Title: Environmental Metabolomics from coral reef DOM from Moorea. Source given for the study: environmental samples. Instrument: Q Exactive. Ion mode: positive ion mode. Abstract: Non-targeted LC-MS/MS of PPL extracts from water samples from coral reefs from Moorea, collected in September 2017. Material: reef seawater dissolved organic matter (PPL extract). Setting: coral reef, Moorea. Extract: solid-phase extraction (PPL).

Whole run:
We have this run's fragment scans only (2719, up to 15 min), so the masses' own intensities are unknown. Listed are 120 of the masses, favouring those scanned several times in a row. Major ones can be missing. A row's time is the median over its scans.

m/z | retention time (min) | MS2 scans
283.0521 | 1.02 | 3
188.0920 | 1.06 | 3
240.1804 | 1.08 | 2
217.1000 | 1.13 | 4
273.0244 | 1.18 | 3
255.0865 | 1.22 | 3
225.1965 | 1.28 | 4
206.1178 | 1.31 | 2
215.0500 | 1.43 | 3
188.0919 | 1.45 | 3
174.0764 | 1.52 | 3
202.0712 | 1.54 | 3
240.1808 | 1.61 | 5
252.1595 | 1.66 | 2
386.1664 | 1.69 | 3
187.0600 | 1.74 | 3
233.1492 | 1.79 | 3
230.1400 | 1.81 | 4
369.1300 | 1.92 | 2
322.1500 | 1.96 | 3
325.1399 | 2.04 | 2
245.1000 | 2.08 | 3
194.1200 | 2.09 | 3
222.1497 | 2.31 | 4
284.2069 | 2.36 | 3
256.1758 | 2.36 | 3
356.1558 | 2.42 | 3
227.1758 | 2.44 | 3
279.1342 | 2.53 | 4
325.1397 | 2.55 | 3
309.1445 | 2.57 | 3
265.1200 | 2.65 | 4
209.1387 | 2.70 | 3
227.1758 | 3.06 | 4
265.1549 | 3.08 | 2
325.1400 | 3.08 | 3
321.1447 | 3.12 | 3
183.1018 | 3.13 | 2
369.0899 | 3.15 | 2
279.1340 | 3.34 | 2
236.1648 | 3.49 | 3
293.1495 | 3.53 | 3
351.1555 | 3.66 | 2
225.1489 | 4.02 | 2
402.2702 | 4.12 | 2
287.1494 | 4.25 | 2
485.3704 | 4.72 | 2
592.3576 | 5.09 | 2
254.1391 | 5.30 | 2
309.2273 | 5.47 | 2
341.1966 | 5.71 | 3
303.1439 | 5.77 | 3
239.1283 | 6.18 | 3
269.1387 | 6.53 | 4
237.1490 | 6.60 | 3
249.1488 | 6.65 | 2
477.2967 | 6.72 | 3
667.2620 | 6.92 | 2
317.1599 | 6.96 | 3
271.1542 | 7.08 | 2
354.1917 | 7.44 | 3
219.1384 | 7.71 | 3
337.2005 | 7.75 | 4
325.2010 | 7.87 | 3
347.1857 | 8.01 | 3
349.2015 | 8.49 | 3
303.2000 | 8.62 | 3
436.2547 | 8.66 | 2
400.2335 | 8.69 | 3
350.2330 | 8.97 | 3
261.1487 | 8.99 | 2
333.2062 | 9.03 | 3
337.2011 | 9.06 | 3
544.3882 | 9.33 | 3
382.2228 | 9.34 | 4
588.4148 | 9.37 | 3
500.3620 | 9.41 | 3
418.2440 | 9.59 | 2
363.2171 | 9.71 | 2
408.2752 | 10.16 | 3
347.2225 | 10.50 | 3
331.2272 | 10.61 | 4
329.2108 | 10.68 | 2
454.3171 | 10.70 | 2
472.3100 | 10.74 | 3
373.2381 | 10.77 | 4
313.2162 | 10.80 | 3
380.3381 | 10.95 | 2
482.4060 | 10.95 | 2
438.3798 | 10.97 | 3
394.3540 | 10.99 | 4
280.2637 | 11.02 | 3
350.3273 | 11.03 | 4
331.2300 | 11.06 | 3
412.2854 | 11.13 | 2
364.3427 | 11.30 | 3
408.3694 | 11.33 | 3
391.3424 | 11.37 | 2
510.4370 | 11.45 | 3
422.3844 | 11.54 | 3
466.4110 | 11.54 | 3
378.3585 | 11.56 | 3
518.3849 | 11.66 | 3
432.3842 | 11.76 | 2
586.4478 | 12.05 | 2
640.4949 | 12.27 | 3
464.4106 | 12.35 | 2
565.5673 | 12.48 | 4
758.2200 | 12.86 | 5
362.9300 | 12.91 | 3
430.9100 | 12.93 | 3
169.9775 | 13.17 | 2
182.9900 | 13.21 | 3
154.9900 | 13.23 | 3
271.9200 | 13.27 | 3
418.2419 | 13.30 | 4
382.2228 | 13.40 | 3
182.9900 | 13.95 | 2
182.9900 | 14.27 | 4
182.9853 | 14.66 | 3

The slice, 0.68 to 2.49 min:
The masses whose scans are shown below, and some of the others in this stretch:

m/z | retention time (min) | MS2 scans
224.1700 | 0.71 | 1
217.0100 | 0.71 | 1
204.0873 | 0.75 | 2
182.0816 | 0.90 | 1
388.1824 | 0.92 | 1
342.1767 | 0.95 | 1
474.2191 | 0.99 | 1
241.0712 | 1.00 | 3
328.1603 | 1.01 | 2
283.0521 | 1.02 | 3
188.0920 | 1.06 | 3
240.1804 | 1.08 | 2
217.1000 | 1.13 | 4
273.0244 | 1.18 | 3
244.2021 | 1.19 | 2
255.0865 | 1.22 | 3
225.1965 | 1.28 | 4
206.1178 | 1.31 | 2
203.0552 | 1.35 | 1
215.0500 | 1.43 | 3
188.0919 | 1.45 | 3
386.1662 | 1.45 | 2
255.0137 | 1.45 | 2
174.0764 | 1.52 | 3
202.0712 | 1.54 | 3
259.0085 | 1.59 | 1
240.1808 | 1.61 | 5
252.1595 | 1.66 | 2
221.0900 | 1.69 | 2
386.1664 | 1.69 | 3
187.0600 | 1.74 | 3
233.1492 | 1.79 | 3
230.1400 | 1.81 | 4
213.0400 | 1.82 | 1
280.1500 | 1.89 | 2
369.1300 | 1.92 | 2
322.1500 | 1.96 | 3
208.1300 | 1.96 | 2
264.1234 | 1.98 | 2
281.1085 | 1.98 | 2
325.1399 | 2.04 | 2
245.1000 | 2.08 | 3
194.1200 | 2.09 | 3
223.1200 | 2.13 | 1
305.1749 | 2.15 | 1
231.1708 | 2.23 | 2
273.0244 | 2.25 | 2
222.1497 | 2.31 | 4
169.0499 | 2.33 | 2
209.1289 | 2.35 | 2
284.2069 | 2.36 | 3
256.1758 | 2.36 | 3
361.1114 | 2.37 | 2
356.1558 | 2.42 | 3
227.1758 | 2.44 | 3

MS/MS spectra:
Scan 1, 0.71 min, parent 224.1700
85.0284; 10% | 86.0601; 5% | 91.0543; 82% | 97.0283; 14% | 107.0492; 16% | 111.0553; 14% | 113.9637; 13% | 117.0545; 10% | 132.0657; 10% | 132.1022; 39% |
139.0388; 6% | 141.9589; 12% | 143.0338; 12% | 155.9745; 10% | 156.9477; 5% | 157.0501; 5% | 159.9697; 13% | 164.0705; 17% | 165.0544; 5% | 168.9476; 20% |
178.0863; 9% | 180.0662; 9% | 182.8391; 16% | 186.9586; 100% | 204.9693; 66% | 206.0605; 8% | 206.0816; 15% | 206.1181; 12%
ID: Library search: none. No formula scored well.

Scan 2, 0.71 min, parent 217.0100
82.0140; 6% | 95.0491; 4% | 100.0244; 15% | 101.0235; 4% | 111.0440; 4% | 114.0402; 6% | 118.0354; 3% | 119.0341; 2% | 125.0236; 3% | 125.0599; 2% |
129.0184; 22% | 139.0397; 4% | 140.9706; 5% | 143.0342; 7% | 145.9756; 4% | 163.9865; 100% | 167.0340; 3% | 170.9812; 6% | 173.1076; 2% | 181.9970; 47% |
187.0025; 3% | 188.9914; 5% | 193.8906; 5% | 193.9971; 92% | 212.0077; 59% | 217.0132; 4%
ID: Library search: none. No formula scored well. By mass alone: 129.0184 C5H5O4+.

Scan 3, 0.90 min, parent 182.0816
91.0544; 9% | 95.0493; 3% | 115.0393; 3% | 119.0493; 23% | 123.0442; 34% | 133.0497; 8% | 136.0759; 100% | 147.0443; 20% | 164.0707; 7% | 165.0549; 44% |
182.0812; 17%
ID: [M+H]+, C9H11NO3, NC(Cc1ccc(O)cc1)C(=O)O, Tyrosine [level 2]. (Organic acids and derivatives > Carboxylic acids and derivatives).
Assigned peaks:
182.0812 C9H12NO3+ precursor
165.0549 C9H9O3+ loss of NH3
147.0443 C9H7O2+ loss of H2O + NH3
136.0759 C8H10NO+ loss of CH2O2
123.0442 C7H7O2+ loss of C2H5NO
119.0493 C8H7O+ loss of CH5NO2
95.0493 C6H7O+ loss of C3H5NO2
91.0544 C7H7+ loss of C2H5NO3

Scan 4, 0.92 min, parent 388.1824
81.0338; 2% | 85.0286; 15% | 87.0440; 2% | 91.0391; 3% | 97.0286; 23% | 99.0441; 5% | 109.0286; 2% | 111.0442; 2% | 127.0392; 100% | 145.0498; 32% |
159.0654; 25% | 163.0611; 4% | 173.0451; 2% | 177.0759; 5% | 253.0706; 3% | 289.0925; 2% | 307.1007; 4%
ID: C14H30NO11+; most likely C14H26O11 as [M+NH4]+. No structure assigned. Estimated probability 0.96. Class: Organooxygen compounds.
Assigned peaks:
177.0759 C7H13O5+
163.0611 C6H11O5+
159.0654 C7H11O4+
145.0498 C6H9O4+
127.0392 C6H7O3+
99.0441 C5H7O2+
97.0286 C5H5O2+
85.0286 C4H5O2+

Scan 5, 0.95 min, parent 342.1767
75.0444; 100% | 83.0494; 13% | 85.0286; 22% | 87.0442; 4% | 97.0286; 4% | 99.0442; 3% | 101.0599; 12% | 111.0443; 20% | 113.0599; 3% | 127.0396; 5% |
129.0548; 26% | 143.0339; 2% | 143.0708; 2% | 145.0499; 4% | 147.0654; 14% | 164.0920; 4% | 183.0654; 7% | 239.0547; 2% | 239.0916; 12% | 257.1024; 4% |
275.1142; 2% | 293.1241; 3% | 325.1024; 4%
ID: C13H28NO9+; most likely C13H24O9 as [M+NH4]+. No structure assigned. Estimated probability 1.00. Class: Organooxygen compounds.
Assigned peaks:
239.0916 C12H15O5+
183.0654 C9H11O4+
147.0654 C6H11O4+ loss of C7H17NO5
129.0548 C6H9O3+
127.0396 C6H7O3+
111.0443 C6H7O2+
101.0599 C5H9O2+
85.0286 C4H5O2+
83.0494 C5H7O+
75.0444 C3H7O2+

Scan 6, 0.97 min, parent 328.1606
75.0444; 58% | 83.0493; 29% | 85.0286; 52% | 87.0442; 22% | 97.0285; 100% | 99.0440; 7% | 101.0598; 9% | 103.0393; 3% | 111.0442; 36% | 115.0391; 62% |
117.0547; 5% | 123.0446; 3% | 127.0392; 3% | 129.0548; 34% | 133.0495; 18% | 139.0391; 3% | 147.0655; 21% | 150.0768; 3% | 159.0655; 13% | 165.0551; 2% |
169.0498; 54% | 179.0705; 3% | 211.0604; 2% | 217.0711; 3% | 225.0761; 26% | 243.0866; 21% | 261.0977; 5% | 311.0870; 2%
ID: C12H26NO9+; most likely C12H22O9 as [M+NH4]+. No structure assigned. Estimated probability 0.96. Class: Organooxygen compounds.
Assigned peaks:
261.0977 C11H17O7+
243.0866 C11H15O6+
225.0761 C11H13O5+
169.0498 C8H9O4+
159.0655 C7H11O4+
147.0655 C6H11O4+ loss of C6H15NO5
133.0495 C5H9O4+ loss of C7H17NO5
129.0548 C6H9O3+
117.0547 C5H9O3+
115.0391 C5H7O3+
111.0442 C6H7O2+
101.0598 C5H9O2+
99.0440 C5H7O2+
97.0285 C5H5O2+
87.0442 C4H7O2+
85.0286 C4H5O2+
83.0493 C5H7O+
75.0444 C3H7O2+

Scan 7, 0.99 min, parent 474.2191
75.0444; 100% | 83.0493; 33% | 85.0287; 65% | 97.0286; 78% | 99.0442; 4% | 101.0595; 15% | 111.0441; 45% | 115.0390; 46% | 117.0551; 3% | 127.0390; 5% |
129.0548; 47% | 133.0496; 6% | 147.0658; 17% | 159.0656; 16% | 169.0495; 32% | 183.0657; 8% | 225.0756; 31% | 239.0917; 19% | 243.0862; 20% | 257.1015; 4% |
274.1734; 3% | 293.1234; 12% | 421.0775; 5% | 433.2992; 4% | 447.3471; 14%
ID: C18H36NO13+; most likely C18H32O13 as [M+NH4]+. No structure assigned. Estimated probability 0.94.
Assigned peaks:
293.1234 C12H21O8+ loss of C6H15NO5
243.0862 C11H15O6+
239.0917 C12H15O5+
225.0756 C11H13O5+
183.0657 C9H11O4+
169.0495 C8H9O4+
159.0656 C7H11O4+
147.0658 C6H11O4+
133.0496 C5H9O4+
129.0548 C6H9O3+
127.0390 C6H7O3+
115.0390 C5H7O3+
111.0441 C6H7O2+
101.0595 C5H9O2+
97.0286 C5H5O2+
85.0287 C4H5O2+
83.0493 C5H7O+
75.0444 C3H7O2+

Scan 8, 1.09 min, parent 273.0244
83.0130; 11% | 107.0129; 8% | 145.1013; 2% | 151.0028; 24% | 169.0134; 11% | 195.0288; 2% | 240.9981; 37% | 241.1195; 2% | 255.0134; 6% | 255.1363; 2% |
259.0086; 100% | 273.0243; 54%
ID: The ion is best explained as C10H9O9+.
Assigned peaks:
273.0243 C10H9O9+ precursor
259.0086 C9H7O9+ loss of CH2
255.0134 C10H7O8+ loss of H2O
240.9981 C9H5O8+ loss of CH4O
169.0134 C7H5O5+ loss of C3H4O4
83.0130 C4H3O2+ loss of C6H6O7

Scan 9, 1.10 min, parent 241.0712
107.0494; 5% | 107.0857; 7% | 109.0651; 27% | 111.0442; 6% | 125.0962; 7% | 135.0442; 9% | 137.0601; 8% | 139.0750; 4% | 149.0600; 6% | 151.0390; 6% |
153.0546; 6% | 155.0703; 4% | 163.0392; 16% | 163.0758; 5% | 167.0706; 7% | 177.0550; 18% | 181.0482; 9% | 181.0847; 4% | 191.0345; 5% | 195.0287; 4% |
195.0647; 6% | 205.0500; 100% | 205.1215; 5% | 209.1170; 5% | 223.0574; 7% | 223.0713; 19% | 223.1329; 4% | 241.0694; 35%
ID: C11H13O6+; most likely C11H12O6 as [M+H]+. No structure assigned. Estimated probability 0.98.
Assigned peaks:
241.0694 C11H13O6+ precursor
205.0500 C11H9O4+ loss of 2 H2O
195.0647 C10H11O4+ loss of CH2O2
195.0287 C9H7O5+ loss of C2H6O
191.0345 C10H7O4+
177.0550 C10H9O3+ loss of CH2O2 + H2O
167.0706 C9H11O3+ loss of C2H2O3
163.0758 C10H11O2+ loss of CH2O4
163.0392 C9H7O3+ loss of C2H6O3
153.0546 C8H9O3+ loss of C3H4O3
151.0390 C8H7O3+ loss of C3H6O3
149.0600 C9H9O2+ loss of C2H4O4
139.0750 C8H11O2+ loss of C3H2O4
137.0601 C8H9O2+ loss of C3H4O4
135.0442 C8H7O2+ loss of C3H6O4
125.0962 C8H13O+ loss of C3O5
111.0442 C6H7O2+ loss of C5H6O4
109.0651 C7H9O+ loss of C4H4O5
107.0857 C8H11+ loss of C3H2O6
107.0494 C7H7O+ loss of C4H6O5

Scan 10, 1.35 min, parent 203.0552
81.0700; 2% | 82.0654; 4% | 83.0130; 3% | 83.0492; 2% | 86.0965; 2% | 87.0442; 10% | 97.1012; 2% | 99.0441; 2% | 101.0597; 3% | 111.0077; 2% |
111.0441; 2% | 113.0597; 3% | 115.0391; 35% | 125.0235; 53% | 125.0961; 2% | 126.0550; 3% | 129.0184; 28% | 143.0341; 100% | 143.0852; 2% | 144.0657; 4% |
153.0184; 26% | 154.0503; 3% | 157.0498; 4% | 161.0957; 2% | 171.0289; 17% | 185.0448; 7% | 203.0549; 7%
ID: Ion formula C8H11O6+; adduct and structure open. Estimated probability 1.00.
Assigned peaks:
203.0549 C8H11O6+ precursor
185.0448 C8H9O5+ loss of H2O
171.0289 C7H7O5+ loss of CH4O
153.0184 C7H5O4+
143.0341 C6H7O4+ loss of C2H4O2
129.0184 C5H5O4+ loss of C3H6O2
125.0235 C6H5O3+ loss of C2H6O3
115.0391 C5H7O3+ loss of C3H4O3
87.0442 C4H7O2+ loss of C4H4O4

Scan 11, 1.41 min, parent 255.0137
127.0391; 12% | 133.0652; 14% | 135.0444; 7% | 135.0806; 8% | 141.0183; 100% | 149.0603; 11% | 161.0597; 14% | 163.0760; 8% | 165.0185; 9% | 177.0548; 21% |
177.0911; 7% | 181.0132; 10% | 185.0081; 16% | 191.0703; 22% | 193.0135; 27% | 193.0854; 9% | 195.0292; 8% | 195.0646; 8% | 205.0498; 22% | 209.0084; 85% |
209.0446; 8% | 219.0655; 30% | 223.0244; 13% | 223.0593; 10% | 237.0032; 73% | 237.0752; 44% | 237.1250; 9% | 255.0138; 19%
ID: C10H7O8+; most likely C10H6O8 as [M+H]+. No structure assigned. Estimated probability 0.78.
Assigned peaks:
255.0138 C10H7O8+ precursor
209.0084 C9H5O6+ loss of CH2O2
193.0135 C9H5O5+ loss of CH2O3
185.0081 C7H5O6+ loss of C3H2O2
181.0132 C8H5O5+ loss of C2H2O3
165.0185 C8H5O4+ loss of C2H2O4
141.0183 C6H5O4+ loss of C4H2O4

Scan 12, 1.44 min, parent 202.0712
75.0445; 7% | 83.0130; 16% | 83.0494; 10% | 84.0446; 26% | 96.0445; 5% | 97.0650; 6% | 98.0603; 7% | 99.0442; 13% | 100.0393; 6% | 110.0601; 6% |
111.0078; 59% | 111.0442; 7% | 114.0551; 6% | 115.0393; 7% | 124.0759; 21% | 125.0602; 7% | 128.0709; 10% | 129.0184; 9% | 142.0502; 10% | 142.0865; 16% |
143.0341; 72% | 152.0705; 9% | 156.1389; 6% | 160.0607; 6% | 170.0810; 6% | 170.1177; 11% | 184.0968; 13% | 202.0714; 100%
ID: Ion formula C8H12NO5+; adduct and structure open. Estimated probability 0.91.
Assigned peaks:
202.0714 C8H12NO5+ precursor
160.0607 C6H10NO4+ loss of C2H2O
143.0341 C6H7O4+ loss of C2H5NO
142.0502 C6H8NO3+ loss of C2H4O2
129.0184 C5H5O4+ loss of C3H7NO
128.0709 C6H10NO2+ loss of C2H2O3
125.0602 C7H9O2+ loss of CH3NO3
124.0759 C7H10NO+ loss of CH2O4
115.0393 C5H7O3+ loss of C3H5NO2
114.0551 C5H8NO2+ loss of C3H4O3
111.0442 C6H7O2+ loss of C2H5NO3
111.0078 C5H3O3+ loss of C3H9NO2
110.0601 C6H8NO+ loss of C2H4O4
100.0393 C4H6NO2+ loss of C4H6O3
99.0442 C5H7O2+ loss of C3H5NO3
98.0603 C5H8NO+ loss of C3H4O4
97.0650 C6H9O+ loss of C2H3NO4
96.0445 C5H6NO+ loss of C3H6O4
84.0446 C4H6NO+ loss of C4H6O4
83.0494 C5H7O+ loss of C3H5NO4
83.0130 C4H3O2+ loss of C4H9NO3
75.0445 C3H7O2+ loss of C5H5NO3

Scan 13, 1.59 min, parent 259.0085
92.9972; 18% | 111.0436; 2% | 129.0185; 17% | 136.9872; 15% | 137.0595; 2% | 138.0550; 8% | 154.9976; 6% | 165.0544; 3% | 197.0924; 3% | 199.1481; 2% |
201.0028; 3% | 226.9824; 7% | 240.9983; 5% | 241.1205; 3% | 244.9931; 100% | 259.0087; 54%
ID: Level 4: C9H7O9+.
Assigned peaks:
259.0087 C9H7O9+ precursor
244.9931 C8H5O9+ loss of CH2
240.9983 C9H5O8+ loss of H2O
129.0185 C5H5O4+ loss of C4H2O5

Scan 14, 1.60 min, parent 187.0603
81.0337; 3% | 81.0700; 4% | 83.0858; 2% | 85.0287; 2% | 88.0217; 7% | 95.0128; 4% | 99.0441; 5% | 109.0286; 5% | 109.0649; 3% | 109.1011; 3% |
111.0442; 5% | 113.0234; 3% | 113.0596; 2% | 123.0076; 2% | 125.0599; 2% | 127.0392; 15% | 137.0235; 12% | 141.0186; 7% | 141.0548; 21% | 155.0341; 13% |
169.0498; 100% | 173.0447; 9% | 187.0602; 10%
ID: C8H11O5+; most likely C8H10O5 as [M+H]+. No structure assigned. Estimated probability 0.96.
Assigned peaks:
187.0602 C8H11O5+ precursor
173.0447 C7H9O5+ loss of CH2
169.0498 C8H9O4+ loss of H2O
155.0341 C7H7O4+ loss of CH4O
141.0548 C7H9O3+ loss of CH2O2
141.0186 C6H5O4+ loss of C2H6O
137.0235 C7H5O3+
127.0392 C6H7O3+ loss of C2H4O2
111.0442 C6H7O2+ loss of C2H4O3
109.0286 C6H5O2+ loss of C2H6O3
99.0441 C5H7O2+ loss of C3H4O3

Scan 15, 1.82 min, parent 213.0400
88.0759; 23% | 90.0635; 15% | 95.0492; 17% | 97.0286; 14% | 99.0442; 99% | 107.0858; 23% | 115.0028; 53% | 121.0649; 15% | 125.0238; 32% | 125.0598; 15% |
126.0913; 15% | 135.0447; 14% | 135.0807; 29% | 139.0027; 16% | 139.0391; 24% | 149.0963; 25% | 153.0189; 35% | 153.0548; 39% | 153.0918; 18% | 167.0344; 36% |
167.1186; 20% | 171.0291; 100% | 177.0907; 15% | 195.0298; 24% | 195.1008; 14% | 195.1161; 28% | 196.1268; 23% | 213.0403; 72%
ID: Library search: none. No formula scored well. Neutral losses: H2O to 195.0298, C2H2O to 171.0291, CH2O2 to 167.0344, C2H4O2 to 153.0189. By mass alone: 171.0291 C7H7O5+, 153.0548 C8H9O3+, 139.0391 C7H7O3+, 125.0598 C7H9O2+, 125.0238 C6H5O3+, 115.0028 C4H3O4+, 99.0442 C5H7O2+, 97.0286 C5H5O2+, 95.0492 C6H7O+.

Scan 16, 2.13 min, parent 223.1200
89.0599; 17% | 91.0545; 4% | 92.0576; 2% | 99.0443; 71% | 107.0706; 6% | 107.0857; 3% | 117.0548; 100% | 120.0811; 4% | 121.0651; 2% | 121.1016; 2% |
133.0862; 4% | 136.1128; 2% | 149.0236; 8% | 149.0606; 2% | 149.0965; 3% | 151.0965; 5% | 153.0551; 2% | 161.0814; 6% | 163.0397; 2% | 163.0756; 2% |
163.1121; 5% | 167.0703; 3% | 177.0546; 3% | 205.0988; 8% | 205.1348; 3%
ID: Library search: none. No formula scored well. By mass alone: 163.1121 C11H15O+, 161.0814 C7H13O4+, 89.0599 C4H9O2+. Commonly read as 89.0599 (polyethylene glycol unit), though other structures fit.

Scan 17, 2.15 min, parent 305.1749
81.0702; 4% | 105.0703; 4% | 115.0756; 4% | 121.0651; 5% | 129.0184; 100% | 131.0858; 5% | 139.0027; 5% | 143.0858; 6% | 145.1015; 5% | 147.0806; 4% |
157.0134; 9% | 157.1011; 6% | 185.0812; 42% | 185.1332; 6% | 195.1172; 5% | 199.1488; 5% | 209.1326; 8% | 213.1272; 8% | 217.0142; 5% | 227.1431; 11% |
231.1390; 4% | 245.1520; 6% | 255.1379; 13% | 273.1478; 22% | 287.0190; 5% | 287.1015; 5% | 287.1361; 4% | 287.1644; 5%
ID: Tentative composition C18H25O4+. This spectrum alone may not be enough to confirm it. Estimated probability 0.68.
Assigned peaks:
287.1644 C18H23O3+ loss of H2O
255.1379 C17H19O2+
231.1390 C15H19O2+ loss of C3H6O2
227.1431 C16H19O+ loss of C2H6O3
213.1272 C15H17O+ loss of C3H8O3
209.1326 C16H17+
199.1488 C15H19+ loss of C3H6O4
195.1172 C15H15+
185.1332 C14H17+ loss of C4H8O4
185.0812 C9H13O4+ loss of C9H12
157.1011 C12H13+ loss of C6H12O4
147.0806 C10H11O+ loss of C8H14O3
145.1015 C11H13+ loss of C7H12O4
143.0858 C11H11+ loss of C7H14O4
131.0858 C10H11+ loss of C8H14O4
129.0184 C5H5O4+ loss of C13H20
121.0651 C8H9O+ loss of C10H16O3
115.0756 C6H11O2+ loss of C12H14O2
105.0703 C8H9+
81.0702 C6H9+

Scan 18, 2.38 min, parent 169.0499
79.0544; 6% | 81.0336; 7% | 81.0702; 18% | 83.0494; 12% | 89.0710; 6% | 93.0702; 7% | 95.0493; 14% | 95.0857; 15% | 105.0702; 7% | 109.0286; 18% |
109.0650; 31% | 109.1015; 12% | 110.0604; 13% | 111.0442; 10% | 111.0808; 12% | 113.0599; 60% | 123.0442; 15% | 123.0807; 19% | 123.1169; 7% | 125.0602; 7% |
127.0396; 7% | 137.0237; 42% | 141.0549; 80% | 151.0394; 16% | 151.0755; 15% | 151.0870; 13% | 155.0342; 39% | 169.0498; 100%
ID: Ion formula C8H9O4+; adduct and structure open. Estimated probability 1.00.
Assigned peaks:
169.0498 C8H9O4+ precursor
155.0342 C7H7O4+ loss of CH2
151.0394 C8H7O3+ loss of H2O
141.0549 C7H9O3+ loss of CO
137.0237 C7H5O3+ loss of CH4O
127.0396 C6H7O3+ loss of C2H2O
125.0602 C7H9O2+ loss of CO2
123.0442 C7H7O2+ loss of CH2O2
113.0599 C6H9O2+ loss of C2O2
111.0442 C6H7O2+ loss of C2H2O2
109.0286 C6H5O2+ loss of C2H4O2
95.0493 C6H7O+ loss of C2H2O3
83.0494 C5H7O+ loss of C3H2O3
81.0702 C6H9+ loss of C2O4
81.0336 C5H5O+ loss of C3H4O3
79.0544 C6H7+ loss of C2H2O4

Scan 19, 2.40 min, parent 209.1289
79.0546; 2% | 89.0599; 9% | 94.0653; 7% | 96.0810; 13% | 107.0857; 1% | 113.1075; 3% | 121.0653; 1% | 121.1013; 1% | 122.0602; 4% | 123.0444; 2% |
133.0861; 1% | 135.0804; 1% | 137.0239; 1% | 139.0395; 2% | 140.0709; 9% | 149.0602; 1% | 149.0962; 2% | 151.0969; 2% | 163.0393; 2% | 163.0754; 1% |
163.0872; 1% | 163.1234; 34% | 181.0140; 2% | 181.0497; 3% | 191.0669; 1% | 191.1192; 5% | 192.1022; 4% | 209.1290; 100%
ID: Ion formula C11H17N2O2+; adduct and structure open. Estimated probability 0.99.
Assigned peaks:
209.1290 C11H17N2O2+ precursor
192.1022 C11H14NO2+ loss of NH3
191.1192 C11H15N2O+ loss of H2O
163.1234 C10H15N2+ loss of CH2O2
163.0872 C9H11N2O+ loss of C2H6O
149.0962 C10H13O+ loss of CH4N2O
149.0602 C9H9O2+ loss of C2H8N2
140.0709 C7H10NO2+ loss of C4H7N
123.0444 C7H7O2+ loss of C4H10N2
122.0602 C7H8NO+ loss of C4H9NO
113.1075 C6H13N2+ loss of C5H4O2
96.0810 C6H10N+ loss of C5H7NO2
94.0653 C6H8N+ loss of C5H9NO2
79.0546 C6H7+ loss of C5H10N2O2

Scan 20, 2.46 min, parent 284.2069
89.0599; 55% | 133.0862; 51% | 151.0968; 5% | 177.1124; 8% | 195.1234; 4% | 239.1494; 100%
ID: Tentatively 3,6,9,12,15-Pentaoxaheptadecan-1-ol, CCOCCOCCOCCOCCOCCO (C12H26O6, [M+NH4]+). Estimated probability 0.55. Class: Organooxygen compounds.
Chance of each structure for C12H26O6 [M+NH4]+:
3,6,9,12,15-Pentaoxaheptadecan-1-ol, CCOCCOCCOCCOCCOCCO 0.55
something else 0.45
Assigned peaks:
239.1494 C10H23O6+ loss of C2H7N
195.1234 C8H19O5+ loss of C4H11NO
151.0968 C6H15O4+ loss of C6H15NO2
133.0862 C6H13O3+
89.0599 C4H9O2+

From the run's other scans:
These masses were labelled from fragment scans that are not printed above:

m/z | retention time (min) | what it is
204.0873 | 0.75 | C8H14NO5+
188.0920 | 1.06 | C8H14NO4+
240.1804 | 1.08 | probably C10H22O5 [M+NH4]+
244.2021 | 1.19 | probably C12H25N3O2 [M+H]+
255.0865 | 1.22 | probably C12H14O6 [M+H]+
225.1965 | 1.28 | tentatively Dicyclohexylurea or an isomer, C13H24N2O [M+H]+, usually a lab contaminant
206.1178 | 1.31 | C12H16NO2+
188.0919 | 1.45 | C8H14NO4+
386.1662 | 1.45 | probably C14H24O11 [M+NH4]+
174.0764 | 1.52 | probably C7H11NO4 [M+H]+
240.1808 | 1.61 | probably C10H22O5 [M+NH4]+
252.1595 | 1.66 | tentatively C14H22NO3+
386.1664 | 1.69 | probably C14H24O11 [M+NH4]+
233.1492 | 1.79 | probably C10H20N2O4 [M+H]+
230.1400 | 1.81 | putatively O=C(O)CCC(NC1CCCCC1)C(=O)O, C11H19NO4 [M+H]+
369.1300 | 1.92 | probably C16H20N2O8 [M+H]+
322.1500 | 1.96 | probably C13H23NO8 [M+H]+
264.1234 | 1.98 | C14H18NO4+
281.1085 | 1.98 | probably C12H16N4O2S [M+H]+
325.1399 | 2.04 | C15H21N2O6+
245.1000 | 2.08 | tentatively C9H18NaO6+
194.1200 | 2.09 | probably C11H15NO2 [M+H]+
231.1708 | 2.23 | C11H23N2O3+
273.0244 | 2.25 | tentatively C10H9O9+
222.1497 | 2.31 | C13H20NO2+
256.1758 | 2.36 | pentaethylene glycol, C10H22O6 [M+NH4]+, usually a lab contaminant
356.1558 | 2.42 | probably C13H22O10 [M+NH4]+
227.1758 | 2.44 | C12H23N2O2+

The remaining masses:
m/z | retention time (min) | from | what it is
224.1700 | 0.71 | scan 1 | unassigned
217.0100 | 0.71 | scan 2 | unassigned
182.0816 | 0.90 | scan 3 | putatively Tyrosine, C9H11NO3 [M+H]+
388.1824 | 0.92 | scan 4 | probably C14H26O11 [M+NH4]+
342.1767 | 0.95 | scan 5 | probably C13H24O9 [M+NH4]+
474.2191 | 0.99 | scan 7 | probably C18H32O13 [M+NH4]+
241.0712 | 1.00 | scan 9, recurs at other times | probably C11H12O6 [M+H]+ (perhaps background, or a peak's tail)
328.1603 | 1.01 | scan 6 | probably C12H22O9 [M+NH4]+
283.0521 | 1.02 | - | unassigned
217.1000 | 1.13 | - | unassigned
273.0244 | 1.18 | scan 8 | C10H9O9+
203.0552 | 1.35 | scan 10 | C8H11O6+
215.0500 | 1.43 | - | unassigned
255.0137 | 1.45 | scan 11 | probably C10H6O8 [M+H]+
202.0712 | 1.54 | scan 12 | C8H12NO5+
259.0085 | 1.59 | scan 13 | C9H7O9+
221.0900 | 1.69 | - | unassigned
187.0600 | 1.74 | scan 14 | probably C8H10O5 [M+H]+
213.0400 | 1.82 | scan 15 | unassigned
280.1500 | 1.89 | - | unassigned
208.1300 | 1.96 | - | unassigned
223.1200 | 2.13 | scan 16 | unassigned
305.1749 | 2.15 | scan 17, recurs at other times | tentatively C18H25O4+ (perhaps background, or a peak's tail)
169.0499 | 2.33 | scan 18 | C8H9O4+
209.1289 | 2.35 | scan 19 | C11H17N2O2+
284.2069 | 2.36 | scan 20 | tentatively 3,6,9,12,15-Pentaoxaheptadecan-1-ol, C12H26O6 [M+NH4]+, usually a lab contaminant
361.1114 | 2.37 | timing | probably [M+Na]+ of the molecule that gives 356.1558 (C13H22O10)

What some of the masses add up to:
- At 2.42 min, 2 masses probably come from one molecule, C13H22O10: 356.1558 [M+NH4]+ and 361.1114 [M+Na]+.